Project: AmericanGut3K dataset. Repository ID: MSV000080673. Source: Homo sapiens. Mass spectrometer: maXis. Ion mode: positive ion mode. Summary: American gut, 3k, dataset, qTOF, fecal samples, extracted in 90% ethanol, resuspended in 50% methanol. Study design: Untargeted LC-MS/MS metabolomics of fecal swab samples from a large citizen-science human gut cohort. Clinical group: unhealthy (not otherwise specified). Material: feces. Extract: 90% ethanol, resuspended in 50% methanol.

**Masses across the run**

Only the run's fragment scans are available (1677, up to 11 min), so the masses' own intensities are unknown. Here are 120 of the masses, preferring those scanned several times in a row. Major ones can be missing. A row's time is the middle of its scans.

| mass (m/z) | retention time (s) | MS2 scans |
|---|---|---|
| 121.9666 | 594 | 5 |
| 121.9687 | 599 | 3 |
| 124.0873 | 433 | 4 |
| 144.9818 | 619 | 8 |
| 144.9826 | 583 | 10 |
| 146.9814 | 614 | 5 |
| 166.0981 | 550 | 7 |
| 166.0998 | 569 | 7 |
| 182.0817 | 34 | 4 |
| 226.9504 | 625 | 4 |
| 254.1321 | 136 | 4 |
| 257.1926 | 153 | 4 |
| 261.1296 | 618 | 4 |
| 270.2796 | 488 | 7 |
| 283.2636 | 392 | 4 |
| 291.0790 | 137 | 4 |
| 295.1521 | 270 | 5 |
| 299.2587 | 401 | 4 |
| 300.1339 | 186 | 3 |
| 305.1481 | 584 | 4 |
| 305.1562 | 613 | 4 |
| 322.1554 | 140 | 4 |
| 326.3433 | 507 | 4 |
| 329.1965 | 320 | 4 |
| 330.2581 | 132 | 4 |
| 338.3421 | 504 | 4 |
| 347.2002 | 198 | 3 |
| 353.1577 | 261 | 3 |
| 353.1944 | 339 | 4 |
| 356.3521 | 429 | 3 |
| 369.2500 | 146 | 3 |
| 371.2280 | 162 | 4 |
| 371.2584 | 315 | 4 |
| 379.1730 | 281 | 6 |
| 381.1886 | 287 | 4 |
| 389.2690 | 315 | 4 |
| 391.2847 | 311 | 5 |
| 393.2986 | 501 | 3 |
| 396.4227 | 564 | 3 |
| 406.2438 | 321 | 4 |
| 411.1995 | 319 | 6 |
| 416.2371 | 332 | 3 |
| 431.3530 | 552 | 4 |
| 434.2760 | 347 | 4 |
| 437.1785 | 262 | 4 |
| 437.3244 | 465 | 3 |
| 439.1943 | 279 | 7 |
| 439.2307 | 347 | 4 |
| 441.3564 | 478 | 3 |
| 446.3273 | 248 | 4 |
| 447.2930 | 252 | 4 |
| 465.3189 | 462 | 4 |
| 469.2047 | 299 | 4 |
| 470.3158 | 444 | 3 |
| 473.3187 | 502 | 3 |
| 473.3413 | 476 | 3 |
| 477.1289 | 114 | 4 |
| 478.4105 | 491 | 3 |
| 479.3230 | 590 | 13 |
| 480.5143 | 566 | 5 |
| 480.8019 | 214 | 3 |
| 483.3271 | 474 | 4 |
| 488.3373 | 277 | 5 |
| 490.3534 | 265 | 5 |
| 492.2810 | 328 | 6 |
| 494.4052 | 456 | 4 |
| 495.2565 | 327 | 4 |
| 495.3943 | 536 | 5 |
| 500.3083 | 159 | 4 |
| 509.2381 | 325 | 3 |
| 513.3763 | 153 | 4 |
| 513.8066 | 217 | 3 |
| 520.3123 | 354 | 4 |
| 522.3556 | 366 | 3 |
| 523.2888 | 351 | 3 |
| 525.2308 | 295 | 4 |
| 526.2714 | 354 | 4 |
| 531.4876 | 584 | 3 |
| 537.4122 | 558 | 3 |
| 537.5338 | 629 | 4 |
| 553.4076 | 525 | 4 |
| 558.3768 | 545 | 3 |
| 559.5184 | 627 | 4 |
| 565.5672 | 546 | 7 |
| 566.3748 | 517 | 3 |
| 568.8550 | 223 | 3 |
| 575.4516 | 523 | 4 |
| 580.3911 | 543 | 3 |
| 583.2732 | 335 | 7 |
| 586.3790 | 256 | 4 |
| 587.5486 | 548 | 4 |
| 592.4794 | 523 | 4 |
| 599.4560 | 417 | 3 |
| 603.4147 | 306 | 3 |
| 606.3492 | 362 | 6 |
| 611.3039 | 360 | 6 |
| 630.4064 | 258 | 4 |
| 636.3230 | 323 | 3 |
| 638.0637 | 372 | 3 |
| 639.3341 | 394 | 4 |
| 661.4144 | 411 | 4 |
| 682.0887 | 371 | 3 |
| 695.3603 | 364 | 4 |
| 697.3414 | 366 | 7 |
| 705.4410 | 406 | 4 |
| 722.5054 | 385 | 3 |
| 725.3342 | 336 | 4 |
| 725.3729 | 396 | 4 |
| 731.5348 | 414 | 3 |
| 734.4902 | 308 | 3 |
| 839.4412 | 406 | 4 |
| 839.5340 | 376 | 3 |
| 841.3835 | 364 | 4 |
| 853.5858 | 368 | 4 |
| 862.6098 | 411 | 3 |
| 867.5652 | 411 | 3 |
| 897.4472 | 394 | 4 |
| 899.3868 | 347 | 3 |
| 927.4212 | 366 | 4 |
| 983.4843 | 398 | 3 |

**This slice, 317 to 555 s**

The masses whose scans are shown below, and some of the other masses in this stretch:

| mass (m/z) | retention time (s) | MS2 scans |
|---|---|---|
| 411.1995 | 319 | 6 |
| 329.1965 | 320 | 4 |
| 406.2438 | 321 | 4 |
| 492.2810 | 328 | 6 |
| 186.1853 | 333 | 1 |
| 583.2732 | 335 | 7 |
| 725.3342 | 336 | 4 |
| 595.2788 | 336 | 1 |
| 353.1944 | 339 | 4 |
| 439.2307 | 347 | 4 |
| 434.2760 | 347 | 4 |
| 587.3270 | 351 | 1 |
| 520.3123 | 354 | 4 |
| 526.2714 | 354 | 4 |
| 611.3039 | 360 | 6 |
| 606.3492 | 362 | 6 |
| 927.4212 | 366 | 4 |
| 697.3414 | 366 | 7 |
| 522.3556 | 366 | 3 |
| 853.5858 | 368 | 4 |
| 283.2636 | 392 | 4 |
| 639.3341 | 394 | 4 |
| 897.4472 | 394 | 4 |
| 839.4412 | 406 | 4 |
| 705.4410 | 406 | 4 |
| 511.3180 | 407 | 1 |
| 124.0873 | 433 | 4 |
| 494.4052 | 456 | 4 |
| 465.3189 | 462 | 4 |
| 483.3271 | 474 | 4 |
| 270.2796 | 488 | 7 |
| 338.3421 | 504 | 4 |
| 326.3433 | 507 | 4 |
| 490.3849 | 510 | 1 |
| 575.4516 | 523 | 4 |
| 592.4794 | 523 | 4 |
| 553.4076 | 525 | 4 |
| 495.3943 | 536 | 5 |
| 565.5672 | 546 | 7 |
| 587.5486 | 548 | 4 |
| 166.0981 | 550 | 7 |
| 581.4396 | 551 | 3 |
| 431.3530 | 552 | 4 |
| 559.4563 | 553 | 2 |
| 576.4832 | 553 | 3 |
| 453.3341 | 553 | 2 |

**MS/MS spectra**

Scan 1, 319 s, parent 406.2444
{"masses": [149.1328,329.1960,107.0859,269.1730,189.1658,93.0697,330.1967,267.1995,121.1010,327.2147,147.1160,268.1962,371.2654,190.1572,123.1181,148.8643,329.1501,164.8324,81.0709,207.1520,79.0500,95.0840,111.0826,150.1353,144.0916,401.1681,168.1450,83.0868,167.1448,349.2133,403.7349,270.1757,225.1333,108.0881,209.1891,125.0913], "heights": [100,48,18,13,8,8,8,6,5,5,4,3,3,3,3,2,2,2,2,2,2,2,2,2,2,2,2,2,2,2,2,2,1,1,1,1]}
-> C19H36NO8+; most likely C19H32O8 as [M+NH4]+. No structure assigned. Likely class: Carboxylic acids and derivatives.
Peaks:
  93.0697: C7H9+
  107.0859: C8H11+
  121.1010: C9H13+
  147.1160: C11H15+
  149.1328: C11H17+
  269.1730: C15H25O4+
  327.2147: C18H31O5+ loss of CH5NO3
  329.1960: C17H29O6+ loss of C2H7NO2

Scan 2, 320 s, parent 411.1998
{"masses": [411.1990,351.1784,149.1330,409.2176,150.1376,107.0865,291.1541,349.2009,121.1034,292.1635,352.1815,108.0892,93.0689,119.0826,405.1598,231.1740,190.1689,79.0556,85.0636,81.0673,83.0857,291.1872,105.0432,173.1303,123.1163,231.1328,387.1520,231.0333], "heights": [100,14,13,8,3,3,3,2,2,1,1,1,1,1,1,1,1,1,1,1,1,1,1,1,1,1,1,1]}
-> Appears at about the same time as scan 1, and the two masses fit one molecule, C19H32O8, as [M+NH4]+ there and [M+Na]+ here. So this ion is probably C19H32NaO8+.
Peaks:
  83.0857: C6H11+
  85.0636: C5H9O+
  93.0689: C7H9+
  123.1163: C9H15+
  149.1330: C11H17+
  231.1740: C16H23O+
  411.1990: C19H32NaO8+ precursor

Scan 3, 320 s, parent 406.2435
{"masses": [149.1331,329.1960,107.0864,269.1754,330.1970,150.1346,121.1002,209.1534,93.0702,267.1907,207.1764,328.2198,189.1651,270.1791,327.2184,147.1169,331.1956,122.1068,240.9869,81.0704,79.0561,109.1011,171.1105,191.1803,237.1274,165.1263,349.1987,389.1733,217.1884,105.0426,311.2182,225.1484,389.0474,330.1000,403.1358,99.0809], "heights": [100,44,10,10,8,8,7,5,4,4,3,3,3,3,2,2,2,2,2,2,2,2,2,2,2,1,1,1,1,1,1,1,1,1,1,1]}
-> C19H36NO8+; most likely C19H32O8 as [M+NH4]+. No structure assigned. Likely class: Carboxylic acids and derivatives.
Peaks:
  93.0702: C7H9+
  121.1002: C9H13+
  149.1331: C11H17+
  209.1534: C13H21O2+
  269.1754: C15H25O4+
  329.1960: C17H29O6+ loss of C2H7NO2

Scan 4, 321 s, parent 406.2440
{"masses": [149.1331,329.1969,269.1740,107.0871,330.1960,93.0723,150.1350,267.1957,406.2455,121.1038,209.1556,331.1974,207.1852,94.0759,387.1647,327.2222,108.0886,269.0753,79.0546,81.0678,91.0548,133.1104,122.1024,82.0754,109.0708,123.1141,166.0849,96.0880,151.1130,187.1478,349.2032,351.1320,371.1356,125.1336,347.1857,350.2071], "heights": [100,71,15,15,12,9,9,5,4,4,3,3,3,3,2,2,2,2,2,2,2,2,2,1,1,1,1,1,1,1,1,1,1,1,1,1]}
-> C19H36NO8+; most likely C19H32O8 as [M+NH4]+. No structure assigned. Likely class: Carboxylic acids and derivatives.
Peaks:
  149.1331: C11H17+
  267.1957: C16H27O3+
  269.1740: C15H25O4+
  329.1969: C17H29O6+ loss of C2H7NO2
  406.2455: C19H36NO8+ precursor

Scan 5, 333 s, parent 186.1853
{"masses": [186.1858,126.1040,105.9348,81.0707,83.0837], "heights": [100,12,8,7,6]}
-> Ion formula C11H24NO+; adduct and structure open.
Peaks:
  81.0707: C6H9+
  186.1858: C11H24NO+ precursor

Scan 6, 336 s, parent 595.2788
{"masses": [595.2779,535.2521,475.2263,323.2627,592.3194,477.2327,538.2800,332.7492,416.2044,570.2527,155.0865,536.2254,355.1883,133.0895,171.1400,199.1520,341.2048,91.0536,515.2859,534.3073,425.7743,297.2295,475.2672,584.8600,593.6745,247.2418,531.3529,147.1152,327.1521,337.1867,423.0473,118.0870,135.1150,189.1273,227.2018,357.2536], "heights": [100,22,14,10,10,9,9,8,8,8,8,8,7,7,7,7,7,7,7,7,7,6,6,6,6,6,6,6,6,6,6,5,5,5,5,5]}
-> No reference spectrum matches. No formula scored well. Fragments with one fitting formula: 118.0870 C5H12NO2+, 91.0536 C7H7+.

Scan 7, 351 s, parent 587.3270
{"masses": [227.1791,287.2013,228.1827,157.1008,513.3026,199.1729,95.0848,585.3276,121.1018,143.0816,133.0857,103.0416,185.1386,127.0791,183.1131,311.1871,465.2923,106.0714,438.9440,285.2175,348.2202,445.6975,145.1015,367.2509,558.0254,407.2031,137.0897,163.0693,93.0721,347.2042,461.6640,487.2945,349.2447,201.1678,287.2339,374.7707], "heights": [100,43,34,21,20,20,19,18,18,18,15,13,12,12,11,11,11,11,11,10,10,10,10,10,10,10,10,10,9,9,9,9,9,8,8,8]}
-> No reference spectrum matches. No formula scored well. Fragments with one fitting formula: 157.1008 C12H13+, 145.1015 C11H13+, 121.1018 C9H13+, 95.0848 C7H11+.

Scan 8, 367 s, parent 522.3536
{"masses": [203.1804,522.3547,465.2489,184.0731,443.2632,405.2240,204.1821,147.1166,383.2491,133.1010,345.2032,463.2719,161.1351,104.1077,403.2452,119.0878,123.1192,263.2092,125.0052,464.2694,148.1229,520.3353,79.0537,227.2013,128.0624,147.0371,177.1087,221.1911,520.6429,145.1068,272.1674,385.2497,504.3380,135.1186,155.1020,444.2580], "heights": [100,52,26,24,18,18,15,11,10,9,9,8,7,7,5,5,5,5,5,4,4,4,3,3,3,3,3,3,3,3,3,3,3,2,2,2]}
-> Ion formula C26H53NO7P+; adduct and structure open. Likely class: Glycerophospholipids.
Peaks:
  104.1077: C5H14NO+
  147.1166: C11H15+
  184.0731: C5H15NO4P+
  345.2032: C14H34O7P+
  522.3547: C26H53NO7P+ precursor

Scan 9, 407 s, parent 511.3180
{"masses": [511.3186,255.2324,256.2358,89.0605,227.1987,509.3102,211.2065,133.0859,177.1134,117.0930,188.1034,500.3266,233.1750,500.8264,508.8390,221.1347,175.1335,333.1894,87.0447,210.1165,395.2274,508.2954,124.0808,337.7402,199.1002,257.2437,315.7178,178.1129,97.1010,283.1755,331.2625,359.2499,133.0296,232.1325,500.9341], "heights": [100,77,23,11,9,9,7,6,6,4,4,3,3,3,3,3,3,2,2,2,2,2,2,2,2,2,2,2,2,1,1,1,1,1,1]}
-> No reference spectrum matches. No formula scored well. Fragments with one fitting formula: 89.0605 C4H9O2+.

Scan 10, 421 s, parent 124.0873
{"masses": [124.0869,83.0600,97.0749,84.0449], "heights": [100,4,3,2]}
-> Ion formula C6H10N3+; adduct and structure open.
Peaks:
  83.0600: C4H7N2+ loss of C2H3N
  97.0749: C5H9N2+ loss of HCN
  124.0869: C6H10N3+ precursor

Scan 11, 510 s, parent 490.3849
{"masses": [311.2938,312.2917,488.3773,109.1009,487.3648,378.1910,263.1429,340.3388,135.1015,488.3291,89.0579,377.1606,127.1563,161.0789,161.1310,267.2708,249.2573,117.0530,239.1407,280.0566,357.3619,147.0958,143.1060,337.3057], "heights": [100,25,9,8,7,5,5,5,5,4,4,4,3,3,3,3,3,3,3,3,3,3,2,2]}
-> Best ion formula, uncertain: C27H53O7+. The selected precursor is its M+1 isotope peak.

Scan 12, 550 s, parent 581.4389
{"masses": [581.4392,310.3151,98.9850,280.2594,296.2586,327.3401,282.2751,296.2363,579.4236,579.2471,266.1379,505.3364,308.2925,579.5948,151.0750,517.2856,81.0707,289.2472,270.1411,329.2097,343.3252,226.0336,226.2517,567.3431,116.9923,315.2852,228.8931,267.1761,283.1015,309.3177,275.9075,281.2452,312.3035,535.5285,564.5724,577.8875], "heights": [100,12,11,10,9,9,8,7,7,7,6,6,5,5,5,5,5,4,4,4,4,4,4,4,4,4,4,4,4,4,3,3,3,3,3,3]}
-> Best ion formula, uncertain: C32H62NaO7+. This scan alone may not settle the call.

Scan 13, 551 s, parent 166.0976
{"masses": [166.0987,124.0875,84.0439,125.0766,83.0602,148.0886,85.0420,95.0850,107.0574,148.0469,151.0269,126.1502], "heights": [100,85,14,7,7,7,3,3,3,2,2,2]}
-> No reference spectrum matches. Formula candidates: C8H12N3O+, score 0.86. If right, neutral C8H11N3O, [M+H]+. Assuming C8H12N3O+: assigned product ions: 124.0875 C6H10N3+, 84.0439 C4H6NO+, 83.0602 C4H7N2+. Losses from the precursor: C2H2O to 124.0875.

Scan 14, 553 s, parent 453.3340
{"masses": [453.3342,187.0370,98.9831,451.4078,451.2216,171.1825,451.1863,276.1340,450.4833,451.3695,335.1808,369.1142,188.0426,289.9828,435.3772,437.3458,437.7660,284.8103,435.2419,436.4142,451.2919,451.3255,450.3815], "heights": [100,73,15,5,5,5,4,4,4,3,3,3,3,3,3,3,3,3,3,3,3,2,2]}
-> Ion formula C30H45O3+; adduct and structure open. This scan alone may not settle the call.

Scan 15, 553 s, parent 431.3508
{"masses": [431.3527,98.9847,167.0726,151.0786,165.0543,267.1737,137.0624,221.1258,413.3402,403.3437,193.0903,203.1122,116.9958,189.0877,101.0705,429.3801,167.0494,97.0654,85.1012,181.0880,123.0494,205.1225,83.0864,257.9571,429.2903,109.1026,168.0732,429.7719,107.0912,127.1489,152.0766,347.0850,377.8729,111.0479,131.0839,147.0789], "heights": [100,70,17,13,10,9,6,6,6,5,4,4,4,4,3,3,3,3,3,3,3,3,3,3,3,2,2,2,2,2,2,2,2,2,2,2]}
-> Best ion formula, uncertain: C28H47O3+. This scan alone may not settle the call.

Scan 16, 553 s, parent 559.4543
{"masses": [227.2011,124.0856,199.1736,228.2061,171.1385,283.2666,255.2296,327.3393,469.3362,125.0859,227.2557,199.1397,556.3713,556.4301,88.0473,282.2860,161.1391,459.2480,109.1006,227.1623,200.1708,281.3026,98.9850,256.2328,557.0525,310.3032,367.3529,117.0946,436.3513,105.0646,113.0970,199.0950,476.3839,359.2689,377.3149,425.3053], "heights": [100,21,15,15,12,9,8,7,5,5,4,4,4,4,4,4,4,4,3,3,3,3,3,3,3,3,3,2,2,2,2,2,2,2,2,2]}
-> C32H63O7+; most likely C32H62O7 as [M+H]+. No structure assigned. This scan alone may not settle the call.
Peaks:
  171.1385: C10H19O2+
  227.2011: C14H27O2+
  255.2296: C16H31O2+
Candidates, with the chance of each:
  CCCCCCCCCCCC(=O)OCCOCCOCCOCCOC(=O)CCCCCCCCCCC as [M+H]+: 45%
  CCCCCCCCCCCC(=O)OCCOCCOCCOCCOCCOCCOCCCCCCCC as [M+H-H2O]+: 7%
  something else: 48%

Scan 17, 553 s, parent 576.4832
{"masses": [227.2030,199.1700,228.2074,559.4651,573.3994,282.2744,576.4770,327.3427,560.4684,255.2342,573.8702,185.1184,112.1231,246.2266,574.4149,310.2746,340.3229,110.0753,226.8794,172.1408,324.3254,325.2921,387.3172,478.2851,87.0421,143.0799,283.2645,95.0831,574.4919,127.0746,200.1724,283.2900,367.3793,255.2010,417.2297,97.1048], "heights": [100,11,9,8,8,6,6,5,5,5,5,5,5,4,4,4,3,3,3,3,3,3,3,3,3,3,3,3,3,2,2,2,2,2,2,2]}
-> Comes out with scan 16, and together they fit one molecule, C32H62O7, as [M+H]+ there and [M+NH4]+ here. That would make the ion C32H66NO7+.

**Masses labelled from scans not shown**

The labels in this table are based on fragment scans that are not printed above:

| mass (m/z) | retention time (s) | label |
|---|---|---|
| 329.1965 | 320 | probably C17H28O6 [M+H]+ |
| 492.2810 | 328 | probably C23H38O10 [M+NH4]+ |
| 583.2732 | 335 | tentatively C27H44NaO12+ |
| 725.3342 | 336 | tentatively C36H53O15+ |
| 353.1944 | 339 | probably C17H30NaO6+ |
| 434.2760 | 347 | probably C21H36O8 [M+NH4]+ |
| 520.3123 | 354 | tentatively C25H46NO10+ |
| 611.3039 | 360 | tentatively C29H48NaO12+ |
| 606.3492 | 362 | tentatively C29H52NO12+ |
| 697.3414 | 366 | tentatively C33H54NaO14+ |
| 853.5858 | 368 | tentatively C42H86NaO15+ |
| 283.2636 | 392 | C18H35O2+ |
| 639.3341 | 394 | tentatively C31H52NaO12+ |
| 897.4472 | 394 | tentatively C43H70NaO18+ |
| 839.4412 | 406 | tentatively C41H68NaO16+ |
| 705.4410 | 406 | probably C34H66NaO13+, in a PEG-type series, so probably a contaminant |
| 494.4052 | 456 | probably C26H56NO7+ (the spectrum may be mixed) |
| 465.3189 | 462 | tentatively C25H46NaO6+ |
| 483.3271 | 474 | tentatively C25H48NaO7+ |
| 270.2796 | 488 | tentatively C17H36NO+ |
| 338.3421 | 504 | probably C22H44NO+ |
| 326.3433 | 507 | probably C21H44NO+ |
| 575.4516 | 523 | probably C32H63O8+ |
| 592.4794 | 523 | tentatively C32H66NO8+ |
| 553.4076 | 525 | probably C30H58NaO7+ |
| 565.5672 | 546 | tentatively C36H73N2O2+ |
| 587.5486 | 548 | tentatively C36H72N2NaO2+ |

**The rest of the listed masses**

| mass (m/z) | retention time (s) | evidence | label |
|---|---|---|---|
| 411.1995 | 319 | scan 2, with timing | probably [M+Na]+ of the molecule that gives 406.2438 (C19H32O8) |
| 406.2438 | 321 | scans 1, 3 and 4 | probably C19H32O8 [M+NH4]+ |
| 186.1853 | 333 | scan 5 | C11H24NO+ |
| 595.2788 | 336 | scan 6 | not assigned |
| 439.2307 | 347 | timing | probably [M+Na]+ of the molecule that gives 434.2760 (C21H36O8) |
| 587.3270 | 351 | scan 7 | not assigned |
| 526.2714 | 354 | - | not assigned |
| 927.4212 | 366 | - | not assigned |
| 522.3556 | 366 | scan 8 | C26H53NO7P+ |
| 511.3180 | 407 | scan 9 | not assigned |
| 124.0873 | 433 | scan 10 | C6H10N3+ |
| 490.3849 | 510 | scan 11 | perhaps an isotope peak of C27H53O7+ |
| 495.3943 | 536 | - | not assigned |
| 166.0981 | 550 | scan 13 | not assigned |
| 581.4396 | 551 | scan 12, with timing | probably [M+Na]+ of the molecule that gives 559.4563 (C32H62O7) |
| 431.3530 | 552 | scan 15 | tentatively C28H47O3+ |
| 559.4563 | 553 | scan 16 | probably C32H62O7 [M+H]+ |
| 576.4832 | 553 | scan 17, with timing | probably [M+NH4]+ of the molecule that gives 559.4563 (C32H62O7) |
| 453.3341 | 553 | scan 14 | probably C30H45O3+ |

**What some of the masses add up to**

- At 321 s, 2 masses probably come from one molecule, C19H32O8: 406.2438 [M+NH4]+ and 411.1995 [M+Na]+.
- At 347 s, 2 masses probably come from one molecule, C21H36O8: 434.2760 [M+NH4]+ and 439.2307 [M+Na]+.
- At 553 s, 3 masses probably come from one molecule, C32H62O7: 559.4563 [M+H]+, 581.4396 [M+Na]+ and 576.4832 [M+NH4]+.